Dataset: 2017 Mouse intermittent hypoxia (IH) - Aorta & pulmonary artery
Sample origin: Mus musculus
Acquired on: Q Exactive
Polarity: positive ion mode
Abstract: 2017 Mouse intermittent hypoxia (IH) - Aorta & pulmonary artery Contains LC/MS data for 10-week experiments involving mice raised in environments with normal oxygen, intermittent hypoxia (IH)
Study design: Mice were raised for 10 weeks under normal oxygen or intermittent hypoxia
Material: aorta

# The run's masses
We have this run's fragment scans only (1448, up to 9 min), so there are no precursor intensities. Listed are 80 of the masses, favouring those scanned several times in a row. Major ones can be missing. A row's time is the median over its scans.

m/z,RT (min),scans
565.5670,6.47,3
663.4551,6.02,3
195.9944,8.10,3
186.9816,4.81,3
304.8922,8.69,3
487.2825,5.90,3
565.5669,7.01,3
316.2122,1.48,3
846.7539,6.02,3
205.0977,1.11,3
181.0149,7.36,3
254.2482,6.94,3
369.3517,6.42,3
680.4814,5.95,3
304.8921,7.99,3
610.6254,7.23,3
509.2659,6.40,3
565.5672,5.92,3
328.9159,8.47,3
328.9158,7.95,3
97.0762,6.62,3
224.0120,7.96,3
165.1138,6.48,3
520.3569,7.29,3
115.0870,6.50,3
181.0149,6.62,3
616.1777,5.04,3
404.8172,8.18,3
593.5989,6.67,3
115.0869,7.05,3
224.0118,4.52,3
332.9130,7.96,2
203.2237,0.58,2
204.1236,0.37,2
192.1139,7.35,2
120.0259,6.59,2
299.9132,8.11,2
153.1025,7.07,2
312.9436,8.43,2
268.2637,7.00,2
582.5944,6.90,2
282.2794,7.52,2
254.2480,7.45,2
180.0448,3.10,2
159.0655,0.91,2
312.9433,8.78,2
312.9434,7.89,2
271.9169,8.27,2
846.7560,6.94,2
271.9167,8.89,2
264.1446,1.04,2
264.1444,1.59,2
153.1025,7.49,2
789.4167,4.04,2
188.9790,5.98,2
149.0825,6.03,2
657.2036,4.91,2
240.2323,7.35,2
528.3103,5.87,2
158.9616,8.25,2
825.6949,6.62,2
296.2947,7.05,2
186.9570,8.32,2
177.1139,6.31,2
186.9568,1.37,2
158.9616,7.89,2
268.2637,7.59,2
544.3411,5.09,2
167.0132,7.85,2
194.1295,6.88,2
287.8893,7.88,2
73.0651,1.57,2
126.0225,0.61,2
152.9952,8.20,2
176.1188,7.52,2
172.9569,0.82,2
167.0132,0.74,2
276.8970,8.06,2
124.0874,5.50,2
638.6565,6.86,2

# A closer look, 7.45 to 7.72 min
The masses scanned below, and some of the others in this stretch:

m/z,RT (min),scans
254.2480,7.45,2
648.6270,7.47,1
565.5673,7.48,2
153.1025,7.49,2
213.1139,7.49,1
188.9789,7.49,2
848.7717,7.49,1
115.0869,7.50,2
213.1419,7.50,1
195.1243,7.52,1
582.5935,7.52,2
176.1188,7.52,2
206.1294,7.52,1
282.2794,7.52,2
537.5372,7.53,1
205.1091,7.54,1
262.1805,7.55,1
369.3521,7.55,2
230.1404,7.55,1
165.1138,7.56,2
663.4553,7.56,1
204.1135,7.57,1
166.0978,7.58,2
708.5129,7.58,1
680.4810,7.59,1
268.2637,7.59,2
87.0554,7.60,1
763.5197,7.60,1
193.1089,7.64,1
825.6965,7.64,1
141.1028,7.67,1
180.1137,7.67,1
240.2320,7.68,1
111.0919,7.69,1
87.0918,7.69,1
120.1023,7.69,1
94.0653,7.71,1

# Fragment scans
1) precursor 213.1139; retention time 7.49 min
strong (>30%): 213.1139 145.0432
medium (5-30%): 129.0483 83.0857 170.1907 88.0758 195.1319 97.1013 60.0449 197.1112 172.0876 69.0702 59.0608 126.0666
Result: Best ion formula, uncertain: C11H17O4+. This spectrum alone may not be enough to confirm it.

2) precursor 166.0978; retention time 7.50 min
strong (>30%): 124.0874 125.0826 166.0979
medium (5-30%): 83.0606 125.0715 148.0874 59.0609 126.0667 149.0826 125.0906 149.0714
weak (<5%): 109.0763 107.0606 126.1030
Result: Likely formula C8H11N3O ([M+H]+, ion C8H12N3O+).
Fragment ions: 166.0979 precursor | 149.0714 C8H9N2O+ (loss of NH3) | 148.0874 C8H10N3+ (loss of H2O) | 126.0667 C5H8N3O+ (loss of C3H4) | 125.0715 C6H9N2O+ (loss of C2H3N) | 124.0874 C6H10N3+ (loss of C2H2O) | 109.0763 C6H9N2+ (loss of C2H3NO) | 107.0606 C6H7N2+ (loss of C2H5NO) | 83.0606 C4H7N2+ (loss of C4H5NO) | 59.0609 C2H7N2+
Structure candidates for C8H11N3O [M+H]+, most likely first: 0.09 N-(2,5-dimethylpyrimidin-4-yl)acetamide, CC(=O)Nc1nc(C)ncc1C (in silico) | 0.04 CC(=O)Nc1cnc(C)nc1C (in silico) | 0.04 CC(=O)Nc1nc(C)cnc1C (in silico) | 0.83 something else

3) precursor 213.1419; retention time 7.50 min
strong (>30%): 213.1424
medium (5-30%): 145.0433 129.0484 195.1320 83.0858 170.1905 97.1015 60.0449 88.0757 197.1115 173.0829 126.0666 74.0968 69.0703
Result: Mass differences fit H2O to 195.1320. By mass alone: 97.1015 C7H13+, 83.0858 C6H11+, 74.0968 C4H12N+, 69.0703 C5H9+. No confident formula. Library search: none.

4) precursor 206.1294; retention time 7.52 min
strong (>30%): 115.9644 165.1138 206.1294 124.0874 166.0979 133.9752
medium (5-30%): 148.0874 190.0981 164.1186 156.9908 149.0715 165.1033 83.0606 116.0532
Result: Best ion formula, uncertain: C11H16N3O+. This spectrum alone may not be enough to confirm it.

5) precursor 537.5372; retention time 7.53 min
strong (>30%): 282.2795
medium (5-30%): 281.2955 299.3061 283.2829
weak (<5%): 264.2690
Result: Tentatively N-[2-(hexadecanoylamino)ethyl]hexadecanamide, CCCCCCCCCCCCCCCC(=O)NCCNC(=O)CCCCCCCCCCCCCCC or a related isomer (C34H68N2O2, [M+H]+). Likely class: Fatty Acyls.
Fragment ions: 299.3061 C18H39N2O+ | 282.2795 C18H36NO+ | 281.2955 C18H37N2+ | 264.2690 C18H34N+

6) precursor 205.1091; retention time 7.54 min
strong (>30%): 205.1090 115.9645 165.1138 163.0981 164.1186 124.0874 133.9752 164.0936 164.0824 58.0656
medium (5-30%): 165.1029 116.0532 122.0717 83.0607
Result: Mass differences fit C2H2O to 163.0981. By mass alone: 83.0607 C4H7N2+, 58.0656 C3H8N+. No confident formula. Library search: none.

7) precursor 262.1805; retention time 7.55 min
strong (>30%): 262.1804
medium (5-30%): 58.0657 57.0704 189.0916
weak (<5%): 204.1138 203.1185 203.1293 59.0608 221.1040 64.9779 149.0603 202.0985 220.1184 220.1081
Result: Likely formula C16H23NO2 ([M+H]+, ion C16H24NO2+).
Fragment ions: 262.1804 precursor | 189.0916 C12H13O2+ (loss of C4H11N) | 149.0603 C9H9O2+ | 58.0657 C3H8N+ | 57.0704 C4H9+
Structure candidates for C16H25NO3 [M+H-H2O]+, most likely first: 0.15 Axomadol, COc1cccc(C2(O)CC(O)CCC2CN(C)C)c1 | 0.85 something else

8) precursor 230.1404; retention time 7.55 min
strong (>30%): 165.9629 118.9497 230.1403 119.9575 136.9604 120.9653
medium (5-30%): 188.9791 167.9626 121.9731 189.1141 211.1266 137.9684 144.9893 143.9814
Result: Best ion formula, uncertain: C12H16N5+. Another ion of the same compound would help confirm this. Some main peaks are unassigned, so the spectrum may be mixed.

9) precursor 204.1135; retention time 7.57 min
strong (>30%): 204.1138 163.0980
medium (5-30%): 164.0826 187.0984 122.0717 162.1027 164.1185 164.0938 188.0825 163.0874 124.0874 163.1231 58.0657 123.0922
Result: Best ion formula, uncertain: C11H14N3O+. This spectrum alone may not be enough to confirm it.
Fragment ions: 204.1138 precursor | 188.0825 C10H10N3O+ (loss of CH4) | 164.0826 C8H10N3O+ (loss of C3H4) | 163.0874 C9H11N2O+ (loss of C2H3N) | 162.1027 C9H12N3+ (loss of C2H2O) | 124.0874 C6H10N3+ (loss of C5H4O) | 123.0922 C7H11N2+ (loss of C4H3NO) | 122.0717 C6H8N3+ (loss of C5H6O) | 58.0657 C3H8N+

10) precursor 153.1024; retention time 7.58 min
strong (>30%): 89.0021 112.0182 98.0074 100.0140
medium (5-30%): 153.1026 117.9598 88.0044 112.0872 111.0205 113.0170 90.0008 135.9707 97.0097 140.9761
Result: Best ion formula, uncertain: C8H13N2O+. This scan alone may not settle the call. Some main peaks are unassigned, so the spectrum may be mixed.

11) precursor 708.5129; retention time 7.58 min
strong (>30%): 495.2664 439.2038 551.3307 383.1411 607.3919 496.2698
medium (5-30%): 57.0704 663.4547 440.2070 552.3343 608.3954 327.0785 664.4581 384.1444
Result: Mass differences fit C2H7N to 663.4547. By mass alone: 57.0704 C4H9+. No confident formula. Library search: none.

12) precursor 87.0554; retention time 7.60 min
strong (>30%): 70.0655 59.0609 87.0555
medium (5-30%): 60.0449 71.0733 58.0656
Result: Likely formula C3H6N2O ([M+H]+, ion C3H7N2O+).

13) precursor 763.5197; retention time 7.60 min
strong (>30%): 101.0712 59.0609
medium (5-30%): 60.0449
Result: By mass alone: 101.0712 C4H9N2O+, 60.0449 C2H6NO+, 59.0609 C2H7N2+. No confident formula. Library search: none.

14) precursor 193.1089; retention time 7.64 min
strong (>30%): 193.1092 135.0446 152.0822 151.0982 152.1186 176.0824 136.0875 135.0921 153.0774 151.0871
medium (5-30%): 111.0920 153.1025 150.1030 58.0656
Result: Mass differences fit NH3 to 176.0824, C2H2O to 151.0982, HNCO to 150.1030. By mass alone: 152.0822 C7H10N3O+, 151.0871 C8H11N2O+, 135.0921 C8H11N2+, 111.0920 C6H11N2+, 58.0656 C3H8N+. No confident formula. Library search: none.

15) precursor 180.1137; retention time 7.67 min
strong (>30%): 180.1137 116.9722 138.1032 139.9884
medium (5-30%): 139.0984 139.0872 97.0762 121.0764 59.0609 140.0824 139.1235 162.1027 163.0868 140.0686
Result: Best ion formula, uncertain: C9H14N3O+. This scan alone may not settle the call.
Fragment ions: 180.1137 precursor | 163.0868 C9H11N2O+ (loss of NH3) | 162.1027 C9H12N3+ (loss of H2O) | 140.0824 C6H10N3O+ (loss of C3H4) | 139.0872 C7H11N2O+ (loss of C2H3N) | 138.1032 C7H12N3+ (loss of C2H2O) | 121.0764 C7H9N2+ (loss of C2H5NO) | 97.0762 C5H9N2+ (loss of C4H5NO) | 59.0609 C2H7N2+

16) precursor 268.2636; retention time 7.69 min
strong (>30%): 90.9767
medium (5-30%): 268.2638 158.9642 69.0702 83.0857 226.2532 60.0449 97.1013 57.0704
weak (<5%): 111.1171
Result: Best ion formula, uncertain: C17H34NO+. Some main peaks are unassigned, so the spectrum may be mixed.

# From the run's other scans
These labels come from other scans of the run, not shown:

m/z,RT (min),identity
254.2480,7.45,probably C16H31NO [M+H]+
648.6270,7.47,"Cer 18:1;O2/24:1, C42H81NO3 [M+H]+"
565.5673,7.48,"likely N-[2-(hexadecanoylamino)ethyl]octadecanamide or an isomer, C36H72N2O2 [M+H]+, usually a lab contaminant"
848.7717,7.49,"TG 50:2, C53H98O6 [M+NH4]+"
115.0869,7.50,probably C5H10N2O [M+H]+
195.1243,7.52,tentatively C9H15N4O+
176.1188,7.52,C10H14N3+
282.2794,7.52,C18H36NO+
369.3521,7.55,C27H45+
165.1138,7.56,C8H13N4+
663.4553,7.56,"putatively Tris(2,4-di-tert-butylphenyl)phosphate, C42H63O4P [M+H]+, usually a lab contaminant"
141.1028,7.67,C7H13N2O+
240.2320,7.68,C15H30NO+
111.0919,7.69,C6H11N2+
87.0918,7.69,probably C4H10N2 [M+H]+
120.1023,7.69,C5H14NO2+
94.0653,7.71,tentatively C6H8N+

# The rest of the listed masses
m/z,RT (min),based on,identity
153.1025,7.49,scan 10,tentatively C8H13N2O+ (the spectrum may be mixed)
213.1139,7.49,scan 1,tentatively C11H17O4+
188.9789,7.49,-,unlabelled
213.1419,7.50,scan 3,unlabelled
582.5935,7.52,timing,"probably [M+NH4]+ of the molecule that gives 565.5673 (likely N-[2-(hexadecanoylamino)ethyl]octadecanamide or an isomer), usually a lab contaminant"
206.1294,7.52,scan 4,tentatively C11H16N3O+
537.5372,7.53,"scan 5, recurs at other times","tentatively N-[2-(hexadecanoylamino)ethyl]hexadecanamide or an isomer, C34H68N2O2 [M+H]+, usually a lab contaminant (perhaps background, or a peak's tail)"
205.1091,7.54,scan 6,unlabelled
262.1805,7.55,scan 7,probably C16H23NO2 [M+H]+
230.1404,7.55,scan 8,tentatively C12H16N5+ (the spectrum may be mixed)
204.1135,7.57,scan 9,tentatively C11H14N3O+
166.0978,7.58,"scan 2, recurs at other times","probably C8H11N3O [M+H]+ (perhaps background, or a peak's tail)"
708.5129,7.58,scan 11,unlabelled
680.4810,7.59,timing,"probably [M+NH4]+ of the molecule that gives 663.4553 (putatively Tris(2,4-di-tert-butylphenyl)phosphate), usually a lab contaminant"
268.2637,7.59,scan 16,tentatively C17H34NO+ (the spectrum may be mixed)
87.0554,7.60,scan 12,probably C3H6N2O [M+H]+
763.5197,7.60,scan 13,unlabelled
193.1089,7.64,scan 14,unlabelled
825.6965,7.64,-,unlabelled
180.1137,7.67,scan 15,tentatively C9H14N3O+

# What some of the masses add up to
- At 7.48 min, 2 masses probably come from one molecule, likely N-[2-(hexadecanoylamino)ethyl]octadecanamide or an isomer (C36H72N2O2), usually a lab contaminant: 565.5673 [M+H]+ and 582.5935 [M+NH4]+.
- At 7.56 min, 2 masses probably come from one molecule, putatively Tris(2,4-di-tert-butylphenyl)phosphate (C42H63O4P), usually a lab contaminant: 663.4553 [M+H]+ and 680.4810 [M+NH4]+.